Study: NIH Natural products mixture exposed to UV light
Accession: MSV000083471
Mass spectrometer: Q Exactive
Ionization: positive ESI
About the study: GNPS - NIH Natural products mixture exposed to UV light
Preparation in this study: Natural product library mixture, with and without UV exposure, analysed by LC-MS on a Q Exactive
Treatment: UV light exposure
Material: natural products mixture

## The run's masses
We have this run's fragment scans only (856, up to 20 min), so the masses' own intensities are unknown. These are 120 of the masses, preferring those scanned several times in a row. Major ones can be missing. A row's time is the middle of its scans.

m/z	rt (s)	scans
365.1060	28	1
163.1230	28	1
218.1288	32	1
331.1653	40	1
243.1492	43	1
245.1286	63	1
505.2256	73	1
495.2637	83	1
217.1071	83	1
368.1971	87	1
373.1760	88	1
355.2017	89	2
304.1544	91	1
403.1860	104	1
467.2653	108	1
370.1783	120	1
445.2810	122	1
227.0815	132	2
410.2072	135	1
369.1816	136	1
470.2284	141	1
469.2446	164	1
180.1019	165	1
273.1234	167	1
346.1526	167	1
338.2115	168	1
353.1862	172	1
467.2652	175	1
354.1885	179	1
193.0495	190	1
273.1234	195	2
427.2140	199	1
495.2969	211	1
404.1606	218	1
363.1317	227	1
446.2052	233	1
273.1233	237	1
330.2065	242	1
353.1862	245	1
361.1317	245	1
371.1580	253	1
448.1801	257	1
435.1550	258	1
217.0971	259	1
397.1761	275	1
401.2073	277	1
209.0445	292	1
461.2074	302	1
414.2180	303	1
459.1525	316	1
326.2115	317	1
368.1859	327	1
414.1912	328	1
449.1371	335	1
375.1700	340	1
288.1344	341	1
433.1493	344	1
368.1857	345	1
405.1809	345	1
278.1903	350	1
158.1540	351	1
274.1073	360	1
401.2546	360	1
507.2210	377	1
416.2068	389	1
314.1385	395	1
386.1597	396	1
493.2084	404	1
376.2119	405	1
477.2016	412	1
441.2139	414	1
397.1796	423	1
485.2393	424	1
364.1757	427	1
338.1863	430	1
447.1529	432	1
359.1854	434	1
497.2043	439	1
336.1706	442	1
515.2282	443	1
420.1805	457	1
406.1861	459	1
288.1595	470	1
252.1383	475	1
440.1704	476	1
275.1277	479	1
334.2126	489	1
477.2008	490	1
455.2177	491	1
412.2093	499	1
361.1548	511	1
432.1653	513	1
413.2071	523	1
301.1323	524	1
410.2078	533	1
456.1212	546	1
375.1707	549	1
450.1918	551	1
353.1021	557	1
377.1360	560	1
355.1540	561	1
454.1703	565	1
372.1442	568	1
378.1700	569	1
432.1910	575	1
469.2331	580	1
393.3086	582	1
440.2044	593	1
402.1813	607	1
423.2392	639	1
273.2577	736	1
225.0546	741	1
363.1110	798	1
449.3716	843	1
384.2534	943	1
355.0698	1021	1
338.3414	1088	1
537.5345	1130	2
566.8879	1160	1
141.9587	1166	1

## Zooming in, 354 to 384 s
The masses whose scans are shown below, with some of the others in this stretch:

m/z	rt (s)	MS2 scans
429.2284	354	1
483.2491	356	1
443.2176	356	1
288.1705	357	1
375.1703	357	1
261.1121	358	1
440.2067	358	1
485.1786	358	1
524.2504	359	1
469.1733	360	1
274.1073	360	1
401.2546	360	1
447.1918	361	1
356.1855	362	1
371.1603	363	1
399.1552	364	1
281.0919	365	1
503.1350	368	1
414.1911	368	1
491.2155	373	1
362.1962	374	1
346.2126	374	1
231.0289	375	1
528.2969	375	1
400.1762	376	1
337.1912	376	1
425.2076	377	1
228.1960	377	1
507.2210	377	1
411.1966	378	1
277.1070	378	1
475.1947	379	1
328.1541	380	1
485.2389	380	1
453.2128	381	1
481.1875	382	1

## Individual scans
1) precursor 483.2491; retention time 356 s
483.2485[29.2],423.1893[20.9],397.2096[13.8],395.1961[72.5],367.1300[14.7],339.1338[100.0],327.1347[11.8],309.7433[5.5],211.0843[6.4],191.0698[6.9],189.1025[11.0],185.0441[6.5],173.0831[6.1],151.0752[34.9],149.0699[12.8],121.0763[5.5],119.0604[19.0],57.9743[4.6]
Small ions: 151.0752 C9H11O2+, 121.0763 C7H9N2+, 119.0604 C7H7N2+.

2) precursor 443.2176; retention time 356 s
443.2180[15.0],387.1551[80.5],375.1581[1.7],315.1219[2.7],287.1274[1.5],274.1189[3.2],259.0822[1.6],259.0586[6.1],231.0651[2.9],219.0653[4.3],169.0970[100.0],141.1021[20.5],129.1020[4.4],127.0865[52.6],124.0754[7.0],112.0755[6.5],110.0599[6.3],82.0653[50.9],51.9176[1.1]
C24H30N2O6, [M+H]+: Cc1c(C)c2c(OCC(=O)N3CCC(C(N)=O)CC3)cc3c(c2oc1=O)CCC(C)(C)O3 or an isomer (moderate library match). Compound class: Phenylpropanoids and polyketides / Coumarins and derivatives.
Peak assignments:
443.2180: C24H31N2O6+ (precursor)
387.1551: C20H23N2O6+ (loss of C4H8)
315.1219: C18H19O5+
287.1274: C17H19O4+
231.0651: C13H11O4+
219.0653: C12H11O4+
169.0970: C8H13N2O2+
141.1021: C7H13N2O+
129.1020: C6H13N2O+
127.0865: C6H11N2O+
124.0754: C7H10NO+
112.0755: C6H10NO+
110.0599: C6H8NO+

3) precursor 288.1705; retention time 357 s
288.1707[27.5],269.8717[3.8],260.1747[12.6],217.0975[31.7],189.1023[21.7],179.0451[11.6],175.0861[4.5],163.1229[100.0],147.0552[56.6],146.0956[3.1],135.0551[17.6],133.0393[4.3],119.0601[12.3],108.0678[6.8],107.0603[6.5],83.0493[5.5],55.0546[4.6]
Precursor ion composition C16H22N3O2+; no structure assigned.
Peak assignments:
288.1707: C16H22N3O2+ (precursor)
260.1747: C15H22N3O+ (loss of CO)
217.0975: C12H13N2O2+ (loss of C4H9N)
189.1023: C11H13N2O+ (loss of C5H9NO)
175.0861: C10H11N2O+
163.1229: C10H15N2+
147.0552: C8H7N2O+
135.0551: C7H7N2O+
133.0393: C7H5N2O+
119.0601: C7H7N2+
107.0603: C6H7N2+
83.0493: C5H7O+
55.0546: C4H7+

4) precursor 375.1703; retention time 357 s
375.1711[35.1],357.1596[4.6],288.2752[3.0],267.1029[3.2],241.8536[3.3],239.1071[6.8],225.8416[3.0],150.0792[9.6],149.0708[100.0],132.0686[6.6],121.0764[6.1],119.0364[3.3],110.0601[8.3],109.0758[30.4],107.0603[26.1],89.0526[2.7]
Formula only (level 4): C23H22N2O3, [M+H]+.
Peak assignments:
375.1711: C23H23N2O3+ (precursor)
357.1596: C23H21N2O2+ (loss of H2O)
239.1071: C16H15O2+
149.0708: C8H9N2O+
121.0764: C7H9N2+
110.0601: C6H8NO+
109.0758: C6H9N2+
107.0603: C6H7N2+

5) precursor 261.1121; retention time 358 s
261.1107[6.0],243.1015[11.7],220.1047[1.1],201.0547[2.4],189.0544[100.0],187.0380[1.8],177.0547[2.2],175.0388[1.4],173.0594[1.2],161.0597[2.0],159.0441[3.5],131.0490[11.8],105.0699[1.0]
Composition C15H17O4+; not identified further. Class: Coumarins and derivatives.
Peak assignments:
261.1107: C15H17O4+ (precursor)
243.1015: C15H15O3+ (loss of H2O)
189.0544: C11H9O3+ (loss of C4H8O)
131.0490: C9H7O+

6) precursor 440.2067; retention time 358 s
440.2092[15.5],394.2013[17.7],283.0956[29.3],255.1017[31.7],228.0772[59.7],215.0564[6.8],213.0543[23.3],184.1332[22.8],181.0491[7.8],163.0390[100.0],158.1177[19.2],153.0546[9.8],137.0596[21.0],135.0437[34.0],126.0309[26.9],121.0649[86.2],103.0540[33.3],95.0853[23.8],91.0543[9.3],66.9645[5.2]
Likely formula C25H29NO6 ([M+H]+, ion C25H30NO6+).
Peak assignments:
440.2092: C25H30NO6+ (precursor)
394.2013: C24H28NO4+ (loss of CH2O2)
283.0956: C17H15O4+
255.1017: C16H15O3+
228.0772: C14H12O3+•
213.0543: C13H9O3+
184.1332: C10H18NO2+
181.0491: C9H9O4+
163.0390: C9H7O3+
158.1177: C8H16NO2+
153.0546: C8H9O3+
137.0596: C8H9O2+
135.0437: C8H7O2+
126.0309: C6H6O3+•
121.0649: C8H9O+
103.0540: C8H7+
95.0853: C7H11+
91.0543: C7H7+

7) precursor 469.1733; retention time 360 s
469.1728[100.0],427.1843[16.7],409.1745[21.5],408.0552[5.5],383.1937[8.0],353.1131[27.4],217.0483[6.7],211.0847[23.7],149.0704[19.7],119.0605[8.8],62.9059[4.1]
Likely Cc1c(OCC(=O)N2CC3CC(C2)c2cccc(=O)n2C3)ccc2c3c(c(=O)oc12)CCC3 or a close isomer (C26H26N2O5, [M+Na]+). Class: Lupin alkaloids. Another ion of the same compound would help confirm this.
Peak assignments:
469.1728: C26H26N2NaO5+ (precursor)
409.1745: C23H25N2O5+ (loss of C3HNa)
353.1131: C19H17N2O5+
211.0847: C11H12N2NaO+
149.0704: C8H9N2O+
119.0605: C7H7N2+

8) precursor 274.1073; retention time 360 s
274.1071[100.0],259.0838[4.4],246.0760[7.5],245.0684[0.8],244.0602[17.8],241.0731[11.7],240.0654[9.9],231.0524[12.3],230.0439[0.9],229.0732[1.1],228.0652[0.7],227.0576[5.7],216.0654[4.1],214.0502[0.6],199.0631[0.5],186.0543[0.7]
Likely 4-ethoxy-7,8-dimethoxyfuro[2,3-b]quinoline, CCOc1c2ccoc2nc2c(OC)c(OC)ccc12 or a close isomer (C15H15NO4, [M+H]+). Class: Quinolines and derivatives.
Possible structures for C15H15NO4 [M+H]+ (probability):
4-ethoxy-7,8-dimethoxyfuro[2,3-b]quinoline, CCOc1c2ccoc2nc2c(OC)c(OC)ccc12, p=33%
7-ethoxy-4,8-dimethoxyfuro[2,3-b]quinoline, CCOc1ccc2c(OC)c3ccoc3nc2c1OC, p=18%
9-ethyl-7,8-dimethoxyfuro[2,3-b]quinolin-4-one, CCn1c2occc2c(=O)c2ccc(OC)c(OC)c21, p=5%
other, p=44%
Peak assignments:
274.1071: C15H16NO4+ (precursor)
259.0838: C14H13NO4+•
246.0760: C13H12NO4+ (loss of C2H4)
244.0602: C13H10NO4+ (loss of C2H6)
241.0731: C14H11NO3+•
240.0654: C14H10NO3+
231.0524: C12H9NO4+•
230.0439: C12H8NO4+ (loss of C3H8)
228.0652: C13H10NO3+ (loss of C2H6O)
227.0576: C13H9NO3+•
216.0654: C12H10NO3+ (loss of C3H6O)
186.0543: C11H8NO2+ (loss of C4H8O2)

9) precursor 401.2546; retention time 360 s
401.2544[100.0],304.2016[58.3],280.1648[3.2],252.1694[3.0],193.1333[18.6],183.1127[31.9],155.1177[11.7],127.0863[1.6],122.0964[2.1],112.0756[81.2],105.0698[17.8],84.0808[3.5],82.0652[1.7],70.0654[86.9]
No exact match. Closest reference: a known compound, Cc1ccc(CNC(=O)C(C)NC(=O)C2CCN(C(=O)C(N)CC(C)C)CC2)cc1 ([M+H]+ 417.2860), shifted by -16.0313 (-CH4). Likely C22H32N4O3, observed as [M+H]+. The scaffold is a hypothesis.
Peak assignments:
401.2544: C22H33N4O3+ (precursor)
304.2016: C17H26N3O2+ (loss of C5H7NO)
280.1648: C14H22N3O3+
193.1333: C11H17N2O+
183.1127: C9H15N2O2+
155.1177: C8H15N2O+
122.0964: C8H12N+
112.0756: C6H10NO+
105.0698: C8H9+

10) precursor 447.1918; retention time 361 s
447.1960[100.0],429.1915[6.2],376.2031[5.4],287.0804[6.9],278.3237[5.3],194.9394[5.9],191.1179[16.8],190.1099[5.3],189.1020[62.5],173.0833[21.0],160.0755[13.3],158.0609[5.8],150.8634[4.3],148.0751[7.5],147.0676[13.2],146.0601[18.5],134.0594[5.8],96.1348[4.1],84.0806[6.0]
Appears at about the same time as scan 7, and the two masses fit one molecule, C26H26N2O5, as [M+Na]+ there and [M+H]+ here. Going by this scan only: Level 3: C26H26N2O5 | [M+H]+ | C1C2CC(CN(C(=O)COc3ccc4c5c(c(=O)oc4c3)CCCC5)C2)c2cccc(=O)n21 or isomer Alternative with the same formula: Cc1c(OCC(=O)N2CC3CC(C2)c2cccc(=O)n2C3)ccc2c3c(c(=O)oc12)CCC3. (Alkaloids and derivatives / Lupin alkaloids).
Peak assignments:
447.1960: C26H27N2O5+ (precursor)
191.1179: C11H15N2O+
189.1020: C11H13N2O+
173.0833: C11H11NO+•
160.0755: C10H10NO+
148.0751: C9H10NO+
147.0676: C9H9NO+•
146.0601: C9H8NO+
134.0594: C8H8NO+

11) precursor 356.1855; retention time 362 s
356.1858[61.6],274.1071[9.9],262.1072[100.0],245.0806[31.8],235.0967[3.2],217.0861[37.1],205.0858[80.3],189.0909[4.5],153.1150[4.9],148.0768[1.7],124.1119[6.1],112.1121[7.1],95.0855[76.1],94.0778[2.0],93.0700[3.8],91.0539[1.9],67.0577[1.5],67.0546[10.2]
Composition C21H26NO4+; not identified further. Class: Coumarins and derivatives.
Peak assignments:
356.1858: C21H26NO4+ (precursor)
274.1071: C15H16NO4+ (loss of C6H10)
262.1072: C14H16NO4+ (loss of C7H10)
245.0806: C14H13O4+
217.0861: C13H13O3+
205.0858: C12H13O3+
189.0909: C12H13O2+
124.1119: C8H14N+
112.1121: C7H14N+
95.0855: C7H11+
67.0546: C5H7+

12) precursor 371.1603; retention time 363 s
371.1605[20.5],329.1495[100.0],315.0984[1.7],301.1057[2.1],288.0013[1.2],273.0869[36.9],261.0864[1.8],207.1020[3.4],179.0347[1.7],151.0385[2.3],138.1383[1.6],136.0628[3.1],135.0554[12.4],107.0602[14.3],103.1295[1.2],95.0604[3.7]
Ion formula probably C20H23N2O5+.
Peak assignments:
371.1605: C20H23N2O5+ (precursor)
329.1495: C18H21N2O4+ (loss of C2H2O)
273.0869: C14H13N2O4+ (loss of C6H10O)
135.0554: C7H7N2O+
107.0602: C6H7N2+

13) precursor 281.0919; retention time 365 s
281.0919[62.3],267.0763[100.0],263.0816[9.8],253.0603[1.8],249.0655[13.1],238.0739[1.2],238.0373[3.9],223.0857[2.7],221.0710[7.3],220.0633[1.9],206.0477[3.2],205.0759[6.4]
Likely formula C16H12N2O3 ([M+H]+, ion C16H13N2O3+).
Possible structures for C16H12N2O3 [M+H]+ (probability):
methyl 6-acetylphenazine-1-carboxylate, COC(=O)c1cccc2nc3c(C(C)=O)cccc3nc12, p=36%
other, p=64%
Peak assignments:
281.0919: C16H13N2O3+ (precursor)
267.0763: C15H11N2O3+ (loss of CH2)
263.0816: C16H11N2O2+ (loss of H2O)
249.0655: C15H9N2O2+ (loss of CH4O)
221.0710: C14H9N2O+ (loss of C2H4O2)
205.0759: C14H9N2+ (loss of C2H4O3)

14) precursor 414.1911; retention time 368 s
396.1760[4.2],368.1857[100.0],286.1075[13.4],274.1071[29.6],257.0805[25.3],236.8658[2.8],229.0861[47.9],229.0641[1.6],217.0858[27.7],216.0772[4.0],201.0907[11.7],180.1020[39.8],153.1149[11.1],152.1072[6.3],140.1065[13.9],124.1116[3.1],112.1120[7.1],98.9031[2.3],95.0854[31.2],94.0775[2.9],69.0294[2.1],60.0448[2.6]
Likely formula C23H27NO6 ([M+H]+, ion C23H28NO6+). Class: Coumarins and derivatives.
Possible structures for C23H27NO6 [M+H]+ (probability):
Cc1c(OCC(=O)NCC2CCC(C(=O)O)CC2)ccc2c3c(c(=O)oc12)CCC3, p=8%
O=C(COc1ccc2c3c(c(=O)oc2c1)CCCC3)NCC1CCC(C(=O)O)CC1, p=4%
other, p=88%
Peak assignments:
368.1857: C22H26NO4+ (loss of CH2O2)
286.1075: C16H16NO4+
274.1071: C15H16NO4+
257.0805: C15H13O4+
229.0861: C14H13O3+
217.0858: C13H13O3+
201.0907: C13H13O2+
180.1020: C10H14NO2+
152.1072: C9H14NO+
140.1065: C8H14NO+
112.1120: C7H14N+
95.0854: C7H11+

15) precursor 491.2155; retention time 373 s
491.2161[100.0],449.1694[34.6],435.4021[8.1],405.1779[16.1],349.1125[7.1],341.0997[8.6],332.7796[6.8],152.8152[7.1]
Tentative formulas, best first: C21H36N2O9P+ 0.18. Mass differences fit C3H6 to 449.1694.

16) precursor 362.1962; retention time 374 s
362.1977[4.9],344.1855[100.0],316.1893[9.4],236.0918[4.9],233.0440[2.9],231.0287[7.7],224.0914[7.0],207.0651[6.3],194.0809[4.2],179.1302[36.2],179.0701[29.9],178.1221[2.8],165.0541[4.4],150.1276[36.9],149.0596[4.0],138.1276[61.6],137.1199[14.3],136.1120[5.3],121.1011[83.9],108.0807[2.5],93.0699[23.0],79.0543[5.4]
Likely formula C20H27NO5 ([M+H]+, ion C20H28NO5+).
Possible structures for C20H27NO5 [M+H]+ (probability):
COc1cc(C(C)=O)ccc1OCC(=O)N1CCC2(O)CCCCC2C1 (in silico), p=14%
other, p=86%
Peak assignments:
362.1977: C20H28NO5+ (precursor)
344.1855: C20H26NO4+ (loss of H2O)
236.0918: C12H14NO4+
224.0914: C11H14NO4+
207.0651: C11H11O4+
194.0809: C10H12NO3+
179.1302: C11H17NO+•
179.0701: C10H11O3+
165.0541: C9H9O3+
150.1276: C10H16N+
138.1276: C9H16N+
136.1120: C9H14N+
121.1011: C9H13+
93.0699: C7H9+
79.0543: C6H7+

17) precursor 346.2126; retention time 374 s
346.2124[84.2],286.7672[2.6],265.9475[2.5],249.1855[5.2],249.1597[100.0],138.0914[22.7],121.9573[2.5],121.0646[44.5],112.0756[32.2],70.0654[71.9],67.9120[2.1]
Likely formula C19H27N3O3 ([M+H]+, ion C19H28N3O3+). Class: Carboxylic acids and derivatives.
Possible structures for C19H27N3O3 [M+H]+ (probability):
COc1ccccc1CNC(=O)C1CCN(C(=O)C2CCCN2)CC1 (in silico), p=15%
other, p=85%
Peak assignments:
346.2124: C19H28N3O3+ (precursor)
249.1855: C16H25O2+ (loss of C3H3N3O)
249.1597: C14H21N2O2+ (loss of C5H7NO)
138.0914: C8H12NO+
121.0646: C8H9O+
112.0756: C6H10NO+
70.0654: C4H8N+

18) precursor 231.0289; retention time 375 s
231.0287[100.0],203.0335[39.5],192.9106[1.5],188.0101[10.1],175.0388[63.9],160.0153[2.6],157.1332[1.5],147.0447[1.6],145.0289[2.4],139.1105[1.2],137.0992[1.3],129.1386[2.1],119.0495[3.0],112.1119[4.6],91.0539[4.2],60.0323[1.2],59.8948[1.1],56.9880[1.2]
Composition C12H7O5+; not identified further.
Peak assignments:
231.0287: C12H7O5+ (precursor)
203.0335: C11H7O4+ (loss of CO)
175.0388: C10H7O3+ (loss of C2O2)

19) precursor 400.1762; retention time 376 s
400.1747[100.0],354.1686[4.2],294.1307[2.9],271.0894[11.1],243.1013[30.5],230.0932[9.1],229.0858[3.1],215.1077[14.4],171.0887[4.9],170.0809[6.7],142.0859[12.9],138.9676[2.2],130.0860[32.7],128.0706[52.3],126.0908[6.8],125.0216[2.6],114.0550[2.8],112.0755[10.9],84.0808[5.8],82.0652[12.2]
C22H25NO6, [M+H]+: Cc1c(OCC(=O)N2CCC(C(=O)O)CC2)ccc2c3c(c(=O)oc12)CCCC3 or an isomer (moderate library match). (Coumarins and derivatives).
Peak assignments:
400.1747: C22H26NO6+ (precursor)
243.1013: C15H15O3+
230.0932: C14H14O3+•
229.0858: C14H13O3+
170.0809: C8H12NO3+
142.0859: C7H12NO2+
130.0860: C6H12NO2+
128.0706: C6H10NO2+
126.0908: C7H12NO+
114.0550: C5H8NO2+
112.0755: C6H10NO+

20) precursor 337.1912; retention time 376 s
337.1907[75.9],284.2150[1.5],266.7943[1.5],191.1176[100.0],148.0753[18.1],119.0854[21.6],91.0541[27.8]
Composition C21H25N2O2+; not identified further. Class: Lupin alkaloids.
Peak assignments:
337.1907: C21H25N2O2+ (precursor)
191.1176: C11H15N2O+
148.0753: C9H10NO+
119.0854: C9H11+
91.0541: C7H7+

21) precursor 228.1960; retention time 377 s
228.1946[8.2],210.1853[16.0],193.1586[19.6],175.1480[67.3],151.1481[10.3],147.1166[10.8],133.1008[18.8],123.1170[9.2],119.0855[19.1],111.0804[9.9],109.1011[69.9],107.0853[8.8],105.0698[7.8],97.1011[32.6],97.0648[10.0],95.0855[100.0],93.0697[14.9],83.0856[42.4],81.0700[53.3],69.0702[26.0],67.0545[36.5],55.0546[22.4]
Composition C13H26NO2+; not identified further. Class: Fatty Acyls.
Peak assignments:
228.1946: C13H26NO2+ (precursor)
210.1853: C13H24NO+ (loss of H2O)
193.1586: C13H21O+ (loss of H2O + NH3)
175.1480: C13H19+ (loss of 2 H2O + NH3)
151.1481: C11H19+ (loss of C2H7NO2)
147.1166: C11H15+
133.1008: C10H13+
123.1170: C9H15+
119.0855: C9H11+
111.0804: C7H11O+
109.1011: C8H13+
107.0853: C8H11+
105.0698: C8H9+
97.1011: C7H13+
97.0648: C6H9O+
95.0855: C7H11+
93.0697: C7H9+
83.0856: C6H11+
81.0700: C6H9+
69.0702: C5H9+
67.0545: C5H7+
55.0546: C4H7+

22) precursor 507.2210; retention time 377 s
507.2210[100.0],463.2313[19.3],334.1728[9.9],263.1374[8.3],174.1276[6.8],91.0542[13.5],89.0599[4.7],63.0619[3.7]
Mass differences fit CO2 to 463.2313. Small ions: 174.1276 C12H16N+, 91.0542 C7H7+, 89.0599 C4H9O2+.

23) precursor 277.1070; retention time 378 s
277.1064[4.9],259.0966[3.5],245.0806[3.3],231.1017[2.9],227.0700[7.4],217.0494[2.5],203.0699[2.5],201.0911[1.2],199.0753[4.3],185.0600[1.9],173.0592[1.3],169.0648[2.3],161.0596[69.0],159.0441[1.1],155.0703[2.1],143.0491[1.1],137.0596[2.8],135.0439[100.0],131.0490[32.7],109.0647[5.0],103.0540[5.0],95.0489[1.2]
7,8-dihydromethysticin, C15H16O5, [M+H]+, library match (level 2). SMILES COC1=CC(=O)OC(CCc2ccc3c(c2)OCO3)C1. Compound class: Kavalactones.
Peak assignments:
277.1064: C15H17O5+ (precursor)
259.0966: C15H15O4+ (loss of H2O)
245.0806: C14H13O4+ (loss of CH4O)
231.1017: C14H15O3+ (loss of CH2O2)
227.0700: C14H11O3+
217.0494: C12H9O4+ (loss of C3H8O)
203.0699: C12H11O3+ (loss of C3H6O2)
201.0911: C13H13O2+ (loss of C2H4O3)
199.0753: C13H11O2+ (loss of C2H6O3)
185.0600: C12H9O2+ (loss of C3H8O3)
173.0592: C11H9O2+
169.0648: C12H9O+
161.0596: C10H9O2+
159.0441: C10H7O2+
155.0703: C8H11O3+ from *CCC1CC(OC)=CC(=O)O1
143.0491: C10H7O+
137.0596: C8H9O2+ from *Cc1ccc2c(c1)OCO2
135.0439: C8H7O2+ methylenedioxybenzyl or methoxybenzoyl
131.0490: C9H7O+
109.0647: C7H9O+
103.0540: C8H7+

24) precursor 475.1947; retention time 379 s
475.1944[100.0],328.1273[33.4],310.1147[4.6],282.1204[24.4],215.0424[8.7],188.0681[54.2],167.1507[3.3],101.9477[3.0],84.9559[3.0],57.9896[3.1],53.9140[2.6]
[M+Na]+ of C24H28N4O5; a weak lead is CC(C)CC(NC(=O)N1CC(=O)Nc2ccccc21)C(=O)NC(Cc1ccccc1)C(=O)O or something close to it. Class: Carboxylic acids and derivatives. Another ion of the same compound would help confirm this.
Peak assignments:
475.1944: C24H28N4NaO5+ (precursor)
328.1273: C15H19N3NaO4+
282.1204: C14H17N3NaO2+
215.0424: C9H8N2NaO3+
188.0681: C9H11NNaO2+

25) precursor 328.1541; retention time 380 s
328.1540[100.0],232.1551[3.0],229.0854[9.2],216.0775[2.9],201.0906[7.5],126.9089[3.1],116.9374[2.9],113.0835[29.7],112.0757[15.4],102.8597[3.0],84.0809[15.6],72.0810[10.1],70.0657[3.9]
Composition C19H22NO4+; not identified further. Class: Coumarins and derivatives.
Peak assignments:
328.1540: C19H22NO4+ (precursor)
229.0854: C14H13O3+ (loss of C5H9NO)
201.0906: C13H13O2+
112.0757: C6H10NO+
84.0809: C5H10N+
72.0810: C4H10N+
70.0657: C4H8N+

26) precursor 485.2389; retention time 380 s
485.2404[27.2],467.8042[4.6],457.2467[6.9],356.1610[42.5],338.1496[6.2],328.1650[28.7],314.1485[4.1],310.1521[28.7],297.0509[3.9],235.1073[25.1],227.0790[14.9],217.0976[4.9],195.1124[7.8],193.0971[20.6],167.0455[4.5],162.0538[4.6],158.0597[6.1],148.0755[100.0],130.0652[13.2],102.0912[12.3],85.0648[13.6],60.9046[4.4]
Small ions: 158.0597 C10H8NO+, 130.0652 C9H8N+, 102.0912 C5H12NO+, 85.0648 C5H9O+.

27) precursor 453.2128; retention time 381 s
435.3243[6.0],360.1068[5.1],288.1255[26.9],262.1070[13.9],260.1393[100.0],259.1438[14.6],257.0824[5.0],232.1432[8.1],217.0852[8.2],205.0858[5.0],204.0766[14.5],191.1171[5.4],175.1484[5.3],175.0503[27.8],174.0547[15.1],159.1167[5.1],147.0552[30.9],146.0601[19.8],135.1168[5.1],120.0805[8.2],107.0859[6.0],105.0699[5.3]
Appears at about the same time as scan 24, and the two masses fit one molecule, C24H28N4O5, as [M+Na]+ there and [M+H]+ here. [M+H]+ of C24H28N4O5; a weak lead is CC(C)CC(NC(=O)N1CC(=O)Nc2ccccc21)C(=O)NC(Cc1ccccc1)C(=O)O or something close to it. Class: Carboxylic acids and derivatives.
Peak assignments:
288.1255: C19H16N2O+•
262.1070: C14H16NO4+
260.1393: C14H18N3O2+
259.1438: C15H19N2O2+
217.0852: C13H13O3+
205.0858: C12H13O3+
204.0766: C10H10N3O2+
191.1171: C11H15N2O+
175.1484: C13H19+
175.0503: C9H7N2O2+
174.0547: C10H8NO2+
159.1167: C12H15+
147.0552: C8H7N2O+
146.0601: C9H8NO+
135.1168: C10H15+
120.0805: C8H10N+
107.0859: C8H11+
105.0699: C8H9+

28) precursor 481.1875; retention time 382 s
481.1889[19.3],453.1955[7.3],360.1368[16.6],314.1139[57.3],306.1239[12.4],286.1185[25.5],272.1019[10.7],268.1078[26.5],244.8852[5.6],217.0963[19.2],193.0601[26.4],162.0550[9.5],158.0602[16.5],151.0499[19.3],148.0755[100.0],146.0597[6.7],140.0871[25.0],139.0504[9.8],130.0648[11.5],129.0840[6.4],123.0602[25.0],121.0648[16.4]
Small ions: 146.0597 C9H8NO+, 139.0504 C6H7N2O2+, 130.0648 C9H8N+, 121.0648 C8H9O+.

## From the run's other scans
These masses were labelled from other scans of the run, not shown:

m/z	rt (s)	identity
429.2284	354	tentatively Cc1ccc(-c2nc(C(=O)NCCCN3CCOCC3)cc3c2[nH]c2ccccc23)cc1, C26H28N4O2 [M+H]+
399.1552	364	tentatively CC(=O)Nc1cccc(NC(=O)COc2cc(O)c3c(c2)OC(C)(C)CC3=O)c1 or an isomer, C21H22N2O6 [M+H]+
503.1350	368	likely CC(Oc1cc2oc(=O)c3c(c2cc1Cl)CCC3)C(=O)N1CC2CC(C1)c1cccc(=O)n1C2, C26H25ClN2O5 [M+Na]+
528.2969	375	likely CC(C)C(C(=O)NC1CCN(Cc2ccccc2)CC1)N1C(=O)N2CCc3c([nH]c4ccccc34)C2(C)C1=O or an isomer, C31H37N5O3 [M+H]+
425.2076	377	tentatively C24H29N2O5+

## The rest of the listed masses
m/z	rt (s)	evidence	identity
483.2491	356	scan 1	not assigned
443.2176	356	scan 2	tentatively Cc1c(C)c2c(OCC(=O)N3CCC(C(N)=O)CC3)cc3c(c2oc1=O)CCC(C)(C)O3 or an isomer, C24H30N2O6 [M+H]+
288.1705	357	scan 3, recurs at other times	C16H22N3O2+ (perhaps background, or a peak's tail)
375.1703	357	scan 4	probably C23H22N2O3 [M+H]+
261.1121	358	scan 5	C15H17O4+
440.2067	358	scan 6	probably C25H29NO6 [M+H]+
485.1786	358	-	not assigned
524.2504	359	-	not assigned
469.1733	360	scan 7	likely Cc1c(OCC(=O)N2CC3CC(C2)c2cccc(=O)n2C3)ccc2c3c(c(=O)oc12)CCC3 or an isomer, C26H26N2O5 [M+Na]+
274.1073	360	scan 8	likely 4-ethoxy-7,8-dimethoxyfuro[2,3-b]quinoline or an isomer, C15H15NO4 [M+H]+
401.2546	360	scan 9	probably C22H32N4O3 [M+H]+
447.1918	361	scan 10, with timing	tentatively O=C(COc1ccc2c3c(c(=O)oc2c1)CCCC3)N1CC2CC(C1)c1cccc(=O)n1C2 or an isomer, C26H26N2O5 [M+H]+, though it may just be [M+H]+ of the molecule that gives 469.1733 (C26H26N2O5)
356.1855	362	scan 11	C21H26NO4+
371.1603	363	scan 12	tentatively C20H23N2O5+
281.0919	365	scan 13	probably C16H12N2O3 [M+H]+
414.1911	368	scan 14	probably C23H27NO6 [M+H]+
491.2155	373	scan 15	not assigned
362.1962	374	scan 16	probably C20H27NO5 [M+H]+
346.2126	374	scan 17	probably C19H27N3O3 [M+H]+
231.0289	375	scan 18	C12H7O5+
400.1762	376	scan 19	tentatively Cc1c(OCC(=O)N2CCC(C(=O)O)CC2)ccc2c3c(c(=O)oc12)CCCC3 or an isomer, C22H25NO6 [M+H]+
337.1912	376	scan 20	C21H25N2O2+
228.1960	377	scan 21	C13H26NO2+
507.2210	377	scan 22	not assigned
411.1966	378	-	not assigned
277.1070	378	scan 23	putatively 7,8-dihydromethysticin, C15H16O5 [M+H]+
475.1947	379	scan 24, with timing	probably [M+Na]+ of the molecule that gives 453.2128 (C24H28N4O5)
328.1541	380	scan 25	C19H22NO4+
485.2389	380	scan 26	not assigned
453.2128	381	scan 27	tentatively CC(C)CC(NC(=O)N1CC(=O)Nc2ccccc21)C(=O)NC(Cc1ccccc1)C(=O)O or an isomer, C24H28N4O5 [M+H]+
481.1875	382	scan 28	not assigned

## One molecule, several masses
- At 381 s, 2 masses probably come from one molecule, tentatively CC(C)CC(NC(=O)N1CC(=O)Nc2ccccc21)C(=O)NC(Cc1ccccc1)C(=O)O or an isomer (C24H28N4O5): 453.2128 [M+H]+ and 475.1947 [M+Na]+.